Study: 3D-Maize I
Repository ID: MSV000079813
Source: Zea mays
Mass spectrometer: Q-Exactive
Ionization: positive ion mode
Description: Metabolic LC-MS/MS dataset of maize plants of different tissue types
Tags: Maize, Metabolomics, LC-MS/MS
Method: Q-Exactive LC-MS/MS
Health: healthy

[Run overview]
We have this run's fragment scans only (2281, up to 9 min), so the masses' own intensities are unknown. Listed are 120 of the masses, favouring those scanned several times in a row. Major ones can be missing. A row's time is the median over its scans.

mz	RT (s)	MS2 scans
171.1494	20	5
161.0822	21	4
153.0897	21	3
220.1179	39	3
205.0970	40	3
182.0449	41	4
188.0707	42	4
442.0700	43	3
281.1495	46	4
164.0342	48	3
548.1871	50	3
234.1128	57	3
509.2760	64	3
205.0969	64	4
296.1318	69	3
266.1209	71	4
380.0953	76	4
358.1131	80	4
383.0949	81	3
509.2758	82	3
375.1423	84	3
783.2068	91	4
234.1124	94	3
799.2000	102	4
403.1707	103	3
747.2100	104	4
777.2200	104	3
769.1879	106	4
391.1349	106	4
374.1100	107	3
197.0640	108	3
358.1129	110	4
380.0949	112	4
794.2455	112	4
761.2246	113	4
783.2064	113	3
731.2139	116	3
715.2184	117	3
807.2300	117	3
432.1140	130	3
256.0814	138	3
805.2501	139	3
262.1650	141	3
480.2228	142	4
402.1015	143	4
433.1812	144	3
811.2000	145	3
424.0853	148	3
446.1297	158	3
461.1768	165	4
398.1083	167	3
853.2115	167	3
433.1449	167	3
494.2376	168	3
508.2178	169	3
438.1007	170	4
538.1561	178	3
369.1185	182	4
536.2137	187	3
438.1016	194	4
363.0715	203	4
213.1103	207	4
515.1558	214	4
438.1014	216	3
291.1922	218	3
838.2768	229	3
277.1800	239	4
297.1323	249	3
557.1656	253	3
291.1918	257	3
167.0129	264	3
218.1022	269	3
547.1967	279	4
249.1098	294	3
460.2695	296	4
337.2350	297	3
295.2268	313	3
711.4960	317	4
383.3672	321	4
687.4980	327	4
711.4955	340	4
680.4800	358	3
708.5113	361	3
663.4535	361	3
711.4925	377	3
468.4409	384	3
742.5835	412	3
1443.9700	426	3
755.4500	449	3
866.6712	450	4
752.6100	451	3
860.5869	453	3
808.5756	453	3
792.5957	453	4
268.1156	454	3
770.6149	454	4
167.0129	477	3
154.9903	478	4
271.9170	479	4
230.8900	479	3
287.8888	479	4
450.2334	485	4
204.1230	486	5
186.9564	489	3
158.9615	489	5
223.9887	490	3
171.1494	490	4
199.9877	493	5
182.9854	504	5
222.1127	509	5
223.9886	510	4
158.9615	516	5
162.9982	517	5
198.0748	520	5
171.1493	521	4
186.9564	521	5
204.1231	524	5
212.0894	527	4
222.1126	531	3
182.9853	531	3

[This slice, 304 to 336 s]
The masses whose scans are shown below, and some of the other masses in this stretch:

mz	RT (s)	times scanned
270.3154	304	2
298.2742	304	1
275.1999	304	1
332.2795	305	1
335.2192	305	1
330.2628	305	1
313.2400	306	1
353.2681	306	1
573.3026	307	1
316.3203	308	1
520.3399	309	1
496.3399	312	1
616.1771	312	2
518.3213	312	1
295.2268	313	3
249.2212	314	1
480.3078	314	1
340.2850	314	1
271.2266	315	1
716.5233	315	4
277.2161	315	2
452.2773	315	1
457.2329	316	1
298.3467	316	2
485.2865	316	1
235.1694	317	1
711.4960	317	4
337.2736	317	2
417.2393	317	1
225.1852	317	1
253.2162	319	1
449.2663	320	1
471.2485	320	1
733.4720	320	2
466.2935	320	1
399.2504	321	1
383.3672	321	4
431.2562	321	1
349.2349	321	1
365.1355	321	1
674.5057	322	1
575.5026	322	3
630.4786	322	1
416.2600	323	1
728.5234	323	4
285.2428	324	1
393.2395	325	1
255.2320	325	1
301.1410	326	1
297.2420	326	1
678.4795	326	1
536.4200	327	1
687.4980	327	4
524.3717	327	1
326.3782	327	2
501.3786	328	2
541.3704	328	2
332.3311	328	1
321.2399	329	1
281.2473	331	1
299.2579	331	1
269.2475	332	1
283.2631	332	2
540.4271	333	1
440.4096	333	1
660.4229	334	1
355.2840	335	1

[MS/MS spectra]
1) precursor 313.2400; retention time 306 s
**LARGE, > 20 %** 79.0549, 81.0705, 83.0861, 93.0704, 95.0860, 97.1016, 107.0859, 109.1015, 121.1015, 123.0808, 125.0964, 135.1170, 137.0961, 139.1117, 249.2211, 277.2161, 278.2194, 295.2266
Small ions: 135.1170 C10H15+, 121.1015 C9H13+, 109.1015 C8H13+, 107.0859 C8H11+, 97.1016 C7H13+, 95.0860 C7H11+, 93.0704 C7H9+, 83.0861 C6H11+, 81.0705 C6H9+, 79.0549 C6H7+.

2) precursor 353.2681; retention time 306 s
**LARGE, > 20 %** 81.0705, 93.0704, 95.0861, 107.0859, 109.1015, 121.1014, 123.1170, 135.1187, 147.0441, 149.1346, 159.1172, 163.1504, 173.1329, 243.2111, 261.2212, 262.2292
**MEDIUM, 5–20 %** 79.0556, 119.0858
Ion formula C21H37O4+; adduct and structure open. Estimated probability 1.00.
Peaks: 262.2292: C18H30O+•; 261.2212: C18H29O+ (loss of C3H8O3); 243.2111: C18H27+; 173.1329: C13H17+; 159.1172: C12H15+; 147.0441: C9H7O2+; 123.1170: C9H15+; 121.1014: C9H13+; 119.0858: C9H11+; 109.1015: C8H13+; 107.0859: C8H11+; 95.0861: C7H11+; 93.0704: C7H9+; 81.0705: C6H9+

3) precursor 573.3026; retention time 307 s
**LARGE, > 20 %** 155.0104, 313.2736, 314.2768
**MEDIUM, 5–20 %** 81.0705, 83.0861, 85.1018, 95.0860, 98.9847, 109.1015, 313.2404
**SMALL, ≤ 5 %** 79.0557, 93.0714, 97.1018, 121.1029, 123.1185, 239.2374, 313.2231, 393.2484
Likely the lipid LPI 16:0 (C25H49O12P, [M+H]+). Estimated probability 0.87.
Peaks: 313.2736: C19H37O3+; 239.2374: C16H31O+; 155.0104: C3H8O5P+; 109.1015: C8H13+; 98.9847: H4O4P+; 97.1018: C7H13+; 95.0860: C7H11+; 85.1018: C6H13+; 83.0861: C6H11+; 81.0705: C6H9+

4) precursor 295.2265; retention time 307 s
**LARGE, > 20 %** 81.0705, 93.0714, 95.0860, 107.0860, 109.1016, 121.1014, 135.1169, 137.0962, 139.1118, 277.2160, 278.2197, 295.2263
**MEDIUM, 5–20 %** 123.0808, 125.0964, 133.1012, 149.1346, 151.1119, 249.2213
Ion formula C18H31O3+; adduct and structure open. Estimated probability 1.00.
Peaks: 295.2263: precursor; 277.2160: C18H29O2+ (loss of H2O); 249.2213: C17H29O+ (loss of CH2O2); 151.1119: C10H15O+; 139.1118: C9H15O+; 137.0962: C9H13O+; 135.1169: C10H15+; 133.1012: C10H13+; 125.0964: C8H13O+; 123.0808: C8H11O+; 121.1014: C9H13+; 109.1016: C8H13+; 107.0860: C8H11+; 95.0860: C7H11+; 81.0705: C6H9+

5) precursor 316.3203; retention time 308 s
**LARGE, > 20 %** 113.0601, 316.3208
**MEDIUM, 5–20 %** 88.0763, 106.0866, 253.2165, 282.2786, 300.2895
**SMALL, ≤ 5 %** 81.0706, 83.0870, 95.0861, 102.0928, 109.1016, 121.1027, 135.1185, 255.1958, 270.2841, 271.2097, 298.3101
Ion formula C19H42NO2+; adduct and structure open. Estimated probability 1.00.
Peaks: 316.3208: precursor; 300.2895: C18H38NO2+ (loss of CH4); 298.3101: C19H40NO+ (loss of H2O); 282.2786: C18H36NO+; 109.1016: C8H13+; 95.0861: C7H11+; 81.0706: C6H9+

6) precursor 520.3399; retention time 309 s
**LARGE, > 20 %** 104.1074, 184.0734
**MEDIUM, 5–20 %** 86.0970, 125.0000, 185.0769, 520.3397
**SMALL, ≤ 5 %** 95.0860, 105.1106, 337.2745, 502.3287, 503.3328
LPC 18:2, C26H50NO7P, [M+H]+; lysophosphatidylcholine by its class-specific fragments. The chain is known only by its carbons and double bonds.
Peaks: 520.3397: precursor; 184.0734: C5H15NO4P+; 125.0000: C2H6O4P+; 104.1074: C5H14NO+; 86.0970: C5H12N+

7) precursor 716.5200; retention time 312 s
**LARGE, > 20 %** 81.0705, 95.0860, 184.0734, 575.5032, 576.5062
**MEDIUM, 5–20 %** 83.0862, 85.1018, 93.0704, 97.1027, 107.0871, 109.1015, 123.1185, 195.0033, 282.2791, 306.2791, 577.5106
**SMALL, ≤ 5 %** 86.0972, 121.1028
Ion formula C39H75NO8P+; adduct and structure open. Estimated probability 0.98.
Peaks: 575.5032: C37H67O4+; 306.2791: C20H36NO+; 282.2791: C18H36NO+; 184.0734: C5H15NO4P+; 109.1015: C8H13+; 95.0860: C7H11+; 93.0704: C7H9+; 86.0972: C5H12N+; 85.1018: C6H13+; 83.0862: C6H11+; 81.0705: C6H9+

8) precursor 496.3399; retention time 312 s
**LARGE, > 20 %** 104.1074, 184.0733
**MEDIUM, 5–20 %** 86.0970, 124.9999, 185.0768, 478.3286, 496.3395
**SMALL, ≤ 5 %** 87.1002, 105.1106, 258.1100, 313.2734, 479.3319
Fragments are those of a lysophosphatidylcholine. Mass fits LPC 16:0, C24H50NO7P, as [M+H]+.
Peaks: 496.3395: precursor; 478.3286: C24H49NO6P+ (loss of H2O); 184.0733: C5H15NO4P+; 124.9999: C2H6O4P+; 104.1074: C5H14NO+; 86.0970: C5H12N+

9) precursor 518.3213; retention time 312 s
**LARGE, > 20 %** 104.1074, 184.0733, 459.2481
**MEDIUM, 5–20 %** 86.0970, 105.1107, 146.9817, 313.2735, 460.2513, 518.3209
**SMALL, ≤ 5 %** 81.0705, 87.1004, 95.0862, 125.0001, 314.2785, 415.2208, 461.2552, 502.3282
Appears at about the same time as scan 8, and together they fit one molecule, C24H50NO7P, as [M+H]+ there and [M+Na]+ here. [M+Na]+ of LPC 16:0, C24H50NO7P; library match, given at the level the spectrum supports. The spectrum gives chain length, not branching or attachment site.
Peaks: 518.3209: precursor; 459.2481: C21H41NaO7P+ (loss of C3H9N); 313.2735: C19H37O3+; 146.9817: C2H5NaO4P+; 104.1074: C5H14NO+; 95.0862: C7H11+; 86.0970: C5H12N+

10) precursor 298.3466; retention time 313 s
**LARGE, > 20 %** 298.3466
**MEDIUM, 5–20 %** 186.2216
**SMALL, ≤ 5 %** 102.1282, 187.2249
Ion formula C20H44N+; adduct and structure open. Estimated probability 0.97. Likely class: Organonitrogen compounds.
Peaks: 298.3466: precursor; 186.2216: C12H28N+; 102.1282: C6H16N+

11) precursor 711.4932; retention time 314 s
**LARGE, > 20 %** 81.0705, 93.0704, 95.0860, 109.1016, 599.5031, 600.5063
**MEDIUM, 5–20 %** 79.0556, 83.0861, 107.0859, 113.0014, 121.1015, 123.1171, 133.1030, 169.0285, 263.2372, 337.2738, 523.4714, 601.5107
C40H72O8P+; most likely C40H71O8P as [M+H]+. No structure assigned. Estimated probability 0.89. Likely class: Glycerophospholipids.
Peaks: 599.5031: C39H67O4+; 523.4714: C33H63O4+; 337.2738: C21H37O3+; 263.2372: C18H31O+; 123.1171: C9H15+; 121.1015: C9H13+; 109.1016: C8H13+; 107.0859: C8H11+; 95.0860: C7H11+; 93.0704: C7H9+; 83.0861: C6H11+; 81.0705: C6H9+

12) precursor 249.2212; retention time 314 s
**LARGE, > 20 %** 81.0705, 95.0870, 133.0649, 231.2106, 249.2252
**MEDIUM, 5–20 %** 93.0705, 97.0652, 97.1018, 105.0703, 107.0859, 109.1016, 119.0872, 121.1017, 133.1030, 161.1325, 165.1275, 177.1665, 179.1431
Ranked ion formulas (unconfirmed): C17H29O+ 0.96. If C17H29O+: peaks explained: 231.2106 C17H27+, 179.1431 C12H19O+, 165.1275 C11H17O+, 161.1325 C12H17+, 121.1017 C9H13+, 109.1016 C8H13+, 107.0859 C8H11+, 105.0703 C8H9+, 97.1018 C7H13+, 97.0652 C6H9O+, 93.0705 C7H9+, 81.0705 C6H9+. Losses from the precursor: H2O to 231.2106.

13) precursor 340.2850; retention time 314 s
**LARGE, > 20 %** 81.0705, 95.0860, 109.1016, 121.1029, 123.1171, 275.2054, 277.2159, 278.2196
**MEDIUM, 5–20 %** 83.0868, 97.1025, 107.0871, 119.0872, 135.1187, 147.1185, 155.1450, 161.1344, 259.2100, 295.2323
C20H38NO3+; most likely C20H34O3 as [M+NH4]+. No structure assigned. This scan alone may not settle the call. Estimated probability 0.87.
Peaks: 277.2159: C18H29O2+; 123.1171: C9H15+; 109.1016: C8H13+; 95.0860: C7H11+; 81.0705: C6H9+

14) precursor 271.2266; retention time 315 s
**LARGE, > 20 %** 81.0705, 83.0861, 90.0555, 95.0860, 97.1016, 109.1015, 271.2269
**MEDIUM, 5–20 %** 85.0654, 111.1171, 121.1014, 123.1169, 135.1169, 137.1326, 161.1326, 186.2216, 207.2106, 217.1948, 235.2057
C16H31O3+; most likely C16H30O3 as [M+H]+. No structure assigned. Estimated probability 0.88.
Peaks: 271.2269: precursor; 235.2057: C16H27O+ (loss of 2 H2O); 217.1948: C16H25+ (loss of 3 H2O); 207.2106: C15H27+ (loss of CH2O2 + H2O); 137.1326: C10H17+; 135.1169: C10H15+; 123.1169: C9H15+; 121.1014: C9H13+; 111.1171: C8H15+; 109.1015: C8H13+; 97.1016: C7H13+; 95.0860: C7H11+; 85.0654: C5H9O+; 83.0861: C6H11+; 81.0705: C6H9+

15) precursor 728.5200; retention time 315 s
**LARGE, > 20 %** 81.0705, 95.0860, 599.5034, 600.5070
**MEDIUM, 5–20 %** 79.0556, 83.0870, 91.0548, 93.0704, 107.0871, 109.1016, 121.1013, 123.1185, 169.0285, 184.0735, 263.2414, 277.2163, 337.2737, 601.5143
[M+NH4]+ of C40H71O8P; probably CCCCCC=CCC=CCCCCCCCC(=O)OCC(COP(=O)(O)OC)OC(=O)CCCCCCCC=CCC=CCCCCC or a near isomer. Estimated probability 0.72.
Peaks: 599.5034: C39H67O4+; 337.2737: C21H37O3+; 277.2163: C18H29O2+; 184.0735: C5H15NO4P+; 121.1013: C9H13+; 109.1016: C8H13+; 95.0860: C7H11+; 93.0704: C7H9+; 91.0548: C7H7+; 81.0705: C6H9+

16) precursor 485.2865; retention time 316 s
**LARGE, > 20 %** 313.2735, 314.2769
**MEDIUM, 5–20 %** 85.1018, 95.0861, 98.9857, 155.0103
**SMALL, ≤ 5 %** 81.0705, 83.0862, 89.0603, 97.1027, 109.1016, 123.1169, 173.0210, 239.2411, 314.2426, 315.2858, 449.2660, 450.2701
[M+H]+ of LPG 16:0, C22H45O9P; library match, given at the level the spectrum supports. Branching and the place of the chain on the backbone are not determined.
Peaks: 449.2660: C22H42O7P+ (loss of 2 H2O); 313.2735: C19H37O3+; 173.0210: C3H10O6P+; 155.0103: C3H8O5P+; 109.1016: C8H13+

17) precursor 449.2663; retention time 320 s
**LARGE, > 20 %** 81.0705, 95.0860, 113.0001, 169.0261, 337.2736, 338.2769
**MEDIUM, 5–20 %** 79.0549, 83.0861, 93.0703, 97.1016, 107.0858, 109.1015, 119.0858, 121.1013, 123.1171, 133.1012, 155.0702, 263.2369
C22H42O7P+; most likely C22H41O7P as [M+H]+. No structure assigned. Estimated probability 0.98.
Peaks: 337.2736: C21H37O3+; 263.2369: C18H31O+; 169.0261: C4H10O5P+; 155.0702: C8H11O3+; 133.1012: C10H13+; 123.1171: C9H15+; 121.1013: C9H13+; 119.0858: C9H11+; 113.0001: CH6O4P+; 109.1015: C8H13+; 107.0858: C8H11+; 97.1016: C7H13+; 95.0860: C7H11+; 93.0703: C7H9+; 83.0861: C6H11+; 81.0705: C6H9+; 79.0549: C6H7+
Structure candidates for C22H41O7P [M+H]+, most likely first: CCCCCC=CCC=CCCCCCCCC(=O)OCC(O)COP(=O)(O)OC 0.44; CCCCCC=CCC=CCCCCCCCC(=O)OC(CO)COP(=O)(O)OC (in silico) 0.05; something else 0.51

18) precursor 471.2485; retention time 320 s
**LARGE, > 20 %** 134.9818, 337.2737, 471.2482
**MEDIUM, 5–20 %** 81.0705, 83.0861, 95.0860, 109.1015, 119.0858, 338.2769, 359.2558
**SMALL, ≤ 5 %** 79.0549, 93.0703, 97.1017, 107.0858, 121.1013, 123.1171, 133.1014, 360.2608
Appears at about the same time as scan 17, and the two masses fit one molecule, C22H41O7P, as [M+H]+ there and [M+Na]+ here. That would make the ion C22H41NaO7P+.
Peaks: 471.2482: precursor; 359.2558: C21H36NaO3+; 134.9818: CH5NaO4P+; 119.0858: C9H11+; 109.1015: C8H13+; 97.1017: C7H13+; 95.0860: C7H11+; 83.0861: C6H11+; 81.0705: C6H9+
Structure candidates for C22H41O7P [M+Na]+, most likely first: CCCCCC=CCC=CCCCCCCCC(=O)OCC(O)COP(=O)(O)OC 0.43; CCCCCC=CCC=CCCCCCCCC(=O)OC(CO)COP(=O)(O)OC (in silico) 0.06; something else 0.51

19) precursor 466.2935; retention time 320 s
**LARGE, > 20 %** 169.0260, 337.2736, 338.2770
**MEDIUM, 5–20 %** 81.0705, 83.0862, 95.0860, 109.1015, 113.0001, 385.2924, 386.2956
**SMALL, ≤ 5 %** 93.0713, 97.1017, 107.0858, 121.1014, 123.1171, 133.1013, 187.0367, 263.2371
Comes out with scan 17, and together they fit one molecule, C22H41O7P, as [M+H]+ there and [M+NH4]+ here. Tentatively CCCCCC=CCC=CCCCCCCCC(=O)OCC(O)COP(=O)(O)OC or a related isomer (C22H41O7P, [M+NH4]+). Estimated probability 0.51.
Peaks: 337.2736: C21H37O3+; 263.2371: C18H31O+; 169.0260: C4H10O5P+; 123.1171: C9H15+; 121.1014: C9H13+; 113.0001: CH6O4P+; 109.1015: C8H13+; 97.1017: C7H13+; 95.0860: C7H11+; 83.0862: C6H11+; 81.0705: C6H9+

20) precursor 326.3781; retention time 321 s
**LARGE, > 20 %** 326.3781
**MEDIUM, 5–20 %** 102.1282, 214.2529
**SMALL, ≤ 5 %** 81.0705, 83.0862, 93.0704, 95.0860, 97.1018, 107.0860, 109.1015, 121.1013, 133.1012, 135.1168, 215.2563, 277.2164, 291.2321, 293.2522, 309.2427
Ion formula C22H48N+; adduct and structure open. Estimated probability 0.95.
Peaks: 326.3781: precursor; 214.2529: C14H32N+; 102.1282: C6H16N+; 97.1018: C7H13+; 83.0862: C6H11+

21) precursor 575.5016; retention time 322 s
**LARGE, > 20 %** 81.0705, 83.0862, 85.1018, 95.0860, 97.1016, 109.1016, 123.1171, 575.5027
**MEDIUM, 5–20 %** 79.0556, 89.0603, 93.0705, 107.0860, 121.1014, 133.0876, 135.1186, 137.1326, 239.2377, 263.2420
Small ions: 137.1326 C10H17+, 123.1171 C9H15+, 121.1014 C9H13+, 109.1016 C8H13+, 107.0860 C8H11+, 97.1016 C7H13+, 95.0860 C7H11+, 93.0705 C7H9+, 89.0603 C4H9O2+, 85.1018 C6H13+, 83.0862 C6H11+, 81.0705 C6H9+. Possible markers: 89.0603 (polyethylene glycol unit).

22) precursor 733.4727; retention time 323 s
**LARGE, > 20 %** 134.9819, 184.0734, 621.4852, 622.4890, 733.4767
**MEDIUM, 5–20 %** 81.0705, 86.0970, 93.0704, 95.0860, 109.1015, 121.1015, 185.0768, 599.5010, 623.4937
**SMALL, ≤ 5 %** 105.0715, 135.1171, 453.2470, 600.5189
Small ions: 121.1015 C9H13+, 109.1015 C8H13+, 95.0860 C7H11+, 93.0704 C7H9+, 86.0970 C5H12N+, 81.0705 C6H9+.

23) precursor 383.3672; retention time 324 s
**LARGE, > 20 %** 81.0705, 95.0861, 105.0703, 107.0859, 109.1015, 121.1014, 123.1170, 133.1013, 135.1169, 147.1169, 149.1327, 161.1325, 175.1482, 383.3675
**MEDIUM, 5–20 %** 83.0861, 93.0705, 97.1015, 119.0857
Ion formula C28H47+; adduct and structure open. Estimated probability 1.00.
Peaks: 383.3675: precursor; 175.1482: C13H19+; 161.1325: C12H17+; 149.1327: C11H17+; 147.1169: C11H15+; 135.1169: C10H15+; 133.1013: C10H13+; 123.1170: C9H15+; 121.1014: C9H13+; 119.0857: C9H11+; 109.1015: C8H13+; 107.0859: C8H11+; 105.0703: C8H9+; 97.1015: C7H13+; 95.0861: C7H11+; 93.0705: C7H9+; 83.0861: C6H11+; 81.0705: C6H9+
Structure candidates, most likely first: Campesterol, CC(C)C(C)CCC(C)C1CCC2C3CC=C4CC(O)CCC4(C)C3CCC12C as [M+H-H2O]+ 0.26; 6alpha-hydroxycampestanol, CC(C)C(C)CCC(C)C1CCC2C3CC(O)C4CC(O)CCC4(C)C3CCC12C as [M+H-2H2O]+ 0.04; something else 0.70

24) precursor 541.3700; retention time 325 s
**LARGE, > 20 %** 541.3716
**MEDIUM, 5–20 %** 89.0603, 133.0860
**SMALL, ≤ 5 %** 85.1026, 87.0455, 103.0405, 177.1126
Tentative composition C28H54NaO8+. Another ion of the same compound would help confirm this. Estimated probability 0.62.

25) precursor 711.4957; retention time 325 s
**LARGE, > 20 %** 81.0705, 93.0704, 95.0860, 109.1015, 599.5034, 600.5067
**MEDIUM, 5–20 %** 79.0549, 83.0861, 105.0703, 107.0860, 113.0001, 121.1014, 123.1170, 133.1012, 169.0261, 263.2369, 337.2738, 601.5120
C40H72O8P+; most likely C40H71O8P as [M+H]+. No structure assigned. Estimated probability 0.90.
Peaks: 599.5034: C39H67O4+; 337.2738: C21H37O3+; 263.2369: C18H31O+; 169.0261: C4H10O5P+; 133.1012: C10H13+; 123.1170: C9H15+; 121.1014: C9H13+; 113.0001: CH6O4P+; 109.1015: C8H13+; 107.0860: C8H11+; 105.0703: C8H9+; 95.0860: C7H11+; 93.0704: C7H9+; 83.0861: C6H11+; 81.0705: C6H9+; 79.0549: C6H7+

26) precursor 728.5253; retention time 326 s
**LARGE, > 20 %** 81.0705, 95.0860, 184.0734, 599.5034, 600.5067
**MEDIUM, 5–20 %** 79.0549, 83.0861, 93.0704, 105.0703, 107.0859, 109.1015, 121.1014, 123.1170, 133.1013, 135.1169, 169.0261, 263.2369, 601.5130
Tentative composition C40H75NO8P+. This scan alone may not settle the call. Estimated probability 0.72.
Peaks: 599.5034: C39H67O4+; 263.2369: C18H31O+; 184.0734: C5H15NO4P+; 169.0261: C4H10O5P+; 135.1169: C10H15+; 133.1013: C10H13+; 123.1170: C9H15+; 121.1014: C9H13+; 109.1015: C8H13+; 107.0859: C8H11+; 105.0703: C8H9+; 95.0860: C7H11+; 93.0704: C7H9+; 83.0861: C6H11+; 81.0705: C6H9+; 79.0549: C6H7+

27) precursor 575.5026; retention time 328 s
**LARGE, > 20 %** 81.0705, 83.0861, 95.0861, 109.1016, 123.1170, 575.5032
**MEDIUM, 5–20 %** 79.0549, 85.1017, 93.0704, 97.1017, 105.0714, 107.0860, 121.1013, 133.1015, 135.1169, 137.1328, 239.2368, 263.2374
Tentative composition C37H67O4+.
Peaks: 575.5032: precursor; 263.2374: C18H31O+; 239.2368: C16H31O+; 137.1328: C10H17+; 135.1169: C10H15+; 133.1015: C10H13+; 123.1170: C9H15+; 121.1013: C9H13+; 109.1016: C8H13+; 107.0860: C8H11+; 97.1017: C7H13+; 95.0861: C7H11+; 93.0704: C7H9+; 85.1017: C6H13+; 83.0861: C6H11+; 81.0705: C6H9+; 79.0549: C6H7+

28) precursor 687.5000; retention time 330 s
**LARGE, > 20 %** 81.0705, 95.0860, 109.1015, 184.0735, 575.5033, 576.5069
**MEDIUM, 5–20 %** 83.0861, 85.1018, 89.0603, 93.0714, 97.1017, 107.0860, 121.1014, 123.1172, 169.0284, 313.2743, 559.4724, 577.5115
Small ions: 123.1172 C9H15+, 121.1014 C9H13+, 109.1015 C8H13+, 107.0860 C8H11+, 97.1017 C7H13+, 95.0860 C7H11+, 89.0603 C4H9O2+, 85.1018 C6H13+, 83.0861 C6H11+, 81.0705 C6H9+.

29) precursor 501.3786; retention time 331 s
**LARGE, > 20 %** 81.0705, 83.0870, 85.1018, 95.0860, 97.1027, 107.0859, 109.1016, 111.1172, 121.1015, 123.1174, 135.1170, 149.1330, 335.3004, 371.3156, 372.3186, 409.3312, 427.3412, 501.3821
Ranked ion formulas (unconfirmed): C28H53O7+ 0.40. Small ions: 149.1330 C11H17+, 135.1170 C10H15+, 123.1174 C9H15+, 121.1015 C9H13+, 111.1172 C8H15+, 109.1016 C8H13+, 107.0859 C8H11+, 95.0860 C7H11+, 85.1018 C6H13+, 81.0705 C6H9+.

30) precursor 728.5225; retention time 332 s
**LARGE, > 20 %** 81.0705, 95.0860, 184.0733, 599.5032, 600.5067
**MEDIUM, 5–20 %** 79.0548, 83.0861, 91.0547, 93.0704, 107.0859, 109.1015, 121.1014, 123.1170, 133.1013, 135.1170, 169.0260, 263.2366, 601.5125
Tentative composition C40H75NO8P+. Estimated probability 0.85.
Peaks: 599.5032: C39H67O4+; 263.2366: C18H31O+; 184.0733: C5H15NO4P+; 169.0260: C4H10O5P+; 135.1170: C10H15+; 133.1013: C10H13+; 123.1170: C9H15+; 121.1014: C9H13+; 109.1015: C8H13+; 107.0859: C8H11+; 95.0860: C7H11+; 93.0704: C7H9+; 91.0547: C7H7+; 83.0861: C6H11+; 81.0705: C6H9+; 79.0548: C6H7+

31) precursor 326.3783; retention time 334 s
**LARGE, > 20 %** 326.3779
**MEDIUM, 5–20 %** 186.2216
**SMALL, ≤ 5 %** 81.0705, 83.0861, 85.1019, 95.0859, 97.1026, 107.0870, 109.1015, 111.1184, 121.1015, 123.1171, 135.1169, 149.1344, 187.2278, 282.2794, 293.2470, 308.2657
Ion formula C22H48N+; adduct and structure open.

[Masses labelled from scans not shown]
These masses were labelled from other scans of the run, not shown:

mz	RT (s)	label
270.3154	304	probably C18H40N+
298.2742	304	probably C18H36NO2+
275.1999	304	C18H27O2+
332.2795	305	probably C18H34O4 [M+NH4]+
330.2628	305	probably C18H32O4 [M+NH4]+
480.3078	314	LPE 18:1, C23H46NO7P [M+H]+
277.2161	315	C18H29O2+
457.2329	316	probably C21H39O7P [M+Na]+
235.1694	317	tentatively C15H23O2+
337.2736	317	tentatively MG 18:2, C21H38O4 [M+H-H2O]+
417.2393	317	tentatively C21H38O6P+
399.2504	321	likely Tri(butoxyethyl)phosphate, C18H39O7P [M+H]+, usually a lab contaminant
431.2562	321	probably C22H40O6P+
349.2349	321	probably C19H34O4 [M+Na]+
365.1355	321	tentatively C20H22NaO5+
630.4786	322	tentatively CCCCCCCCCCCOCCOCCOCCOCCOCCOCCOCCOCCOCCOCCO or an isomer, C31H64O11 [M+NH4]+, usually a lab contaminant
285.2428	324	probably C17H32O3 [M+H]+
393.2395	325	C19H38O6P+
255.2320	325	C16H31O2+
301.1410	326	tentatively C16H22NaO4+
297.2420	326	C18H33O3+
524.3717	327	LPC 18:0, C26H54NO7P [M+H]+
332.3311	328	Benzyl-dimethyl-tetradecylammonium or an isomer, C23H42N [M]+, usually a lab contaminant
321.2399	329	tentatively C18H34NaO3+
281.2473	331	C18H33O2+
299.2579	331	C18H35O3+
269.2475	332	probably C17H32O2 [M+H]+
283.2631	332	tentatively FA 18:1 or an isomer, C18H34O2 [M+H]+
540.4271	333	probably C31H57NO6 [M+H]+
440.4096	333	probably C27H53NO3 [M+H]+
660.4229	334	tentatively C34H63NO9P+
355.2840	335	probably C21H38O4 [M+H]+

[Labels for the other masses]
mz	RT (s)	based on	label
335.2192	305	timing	probably [M+Na]+ of the molecule that gives 330.2628 (C18H32O4)
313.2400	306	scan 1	no label
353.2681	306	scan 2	C21H37O4+
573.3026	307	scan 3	likely LPI 16:0, C25H49O12P [M+H]+
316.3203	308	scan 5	C19H42NO2+
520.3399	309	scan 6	LPC 18:2, C26H50NO7P [M+H]+
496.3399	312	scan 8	LPC 16:0, C24H50NO7P [M+H]+
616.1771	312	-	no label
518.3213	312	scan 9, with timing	probably [M+Na]+ of the molecule that gives 496.3399 (LPC 16:0)
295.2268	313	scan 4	C18H31O3+
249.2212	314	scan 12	no label
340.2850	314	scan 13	probably C20H34O3 [M+NH4]+
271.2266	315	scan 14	probably C16H30O3 [M+H]+
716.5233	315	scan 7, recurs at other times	C39H75NO8P+ (perhaps background, or a peak's tail)
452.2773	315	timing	probably [M+NH4]+ of the molecule that gives 457.2329 (C21H39O7P)
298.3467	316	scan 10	C20H44N+
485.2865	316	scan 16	putatively LPG 16:0, C22H45O9P [M+H]+
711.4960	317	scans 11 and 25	probably C40H71O8P [M+H]+
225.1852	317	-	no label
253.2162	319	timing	probably [M+H-H2O]+ of the molecule that gives 271.2266 (C16H30O3)
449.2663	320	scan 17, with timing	probably [M+H]+ of the molecule that gives 466.2935 (tentatively CCCCCC=CCC=CCCCCCCCC(=O)OCC(O)COP(=O)(O)OC or an isomer)
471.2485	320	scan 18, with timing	probably [M+Na]+ of the molecule that gives 466.2935 (tentatively CCCCCC=CCC=CCCCCCCCC(=O)OCC(O)COP(=O)(O)OC or an isomer)
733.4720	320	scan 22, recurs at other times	no label (perhaps background, or a peak's tail)
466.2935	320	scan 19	tentatively CCCCCC=CCC=CCCCCCCCC(=O)OCC(O)COP(=O)(O)OC or an isomer, C22H41O7P [M+NH4]+
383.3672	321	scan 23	C28H47+
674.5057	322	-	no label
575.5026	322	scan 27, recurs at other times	tentatively C37H67O4+ (perhaps background, or a peak's tail)
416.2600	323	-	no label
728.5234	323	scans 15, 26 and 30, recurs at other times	likely CCCCCC=CCC=CCCCCCCCC(=O)OCC(COP(=O)(O)OC)OC(=O)CCCCCCCC=CCC=CCCCCC or an isomer, C40H71O8P [M+NH4]+ (perhaps background, or a peak's tail)
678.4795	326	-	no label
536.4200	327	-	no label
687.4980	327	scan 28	no label
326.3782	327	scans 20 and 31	C22H48N+
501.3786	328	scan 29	no label
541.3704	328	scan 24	tentatively C28H54NaO8+

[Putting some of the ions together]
- At 305 s, 2 masses probably come from one molecule, C18H32O4: 330.2628 [M+NH4]+ and 335.2192 [M+Na]+.
- At 312 s, 2 masses probably come from one molecule, LPC 16:0 (C24H50NO7P): 496.3399 [M+H]+ and 518.3213 [M+Na]+.
- At 315 s, 2 masses probably come from one molecule, C16H30O3: 271.2266 [M+H]+ and 253.2162 [M+H-H2O]+.
- At 316 s, 2 masses probably come from one molecule, C21H39O7P: 457.2329 [M+Na]+ and 452.2773 [M+NH4]+.
- At 320 s, 3 masses probably come from one molecule, tentatively CCCCCC=CCC=CCCCCCCCC(=O)OCC(O)COP(=O)(O)OC or an isomer (C22H41O7P): 466.2935 [M+NH4]+, 449.2663 [M+H]+ and 471.2485 [M+Na]+.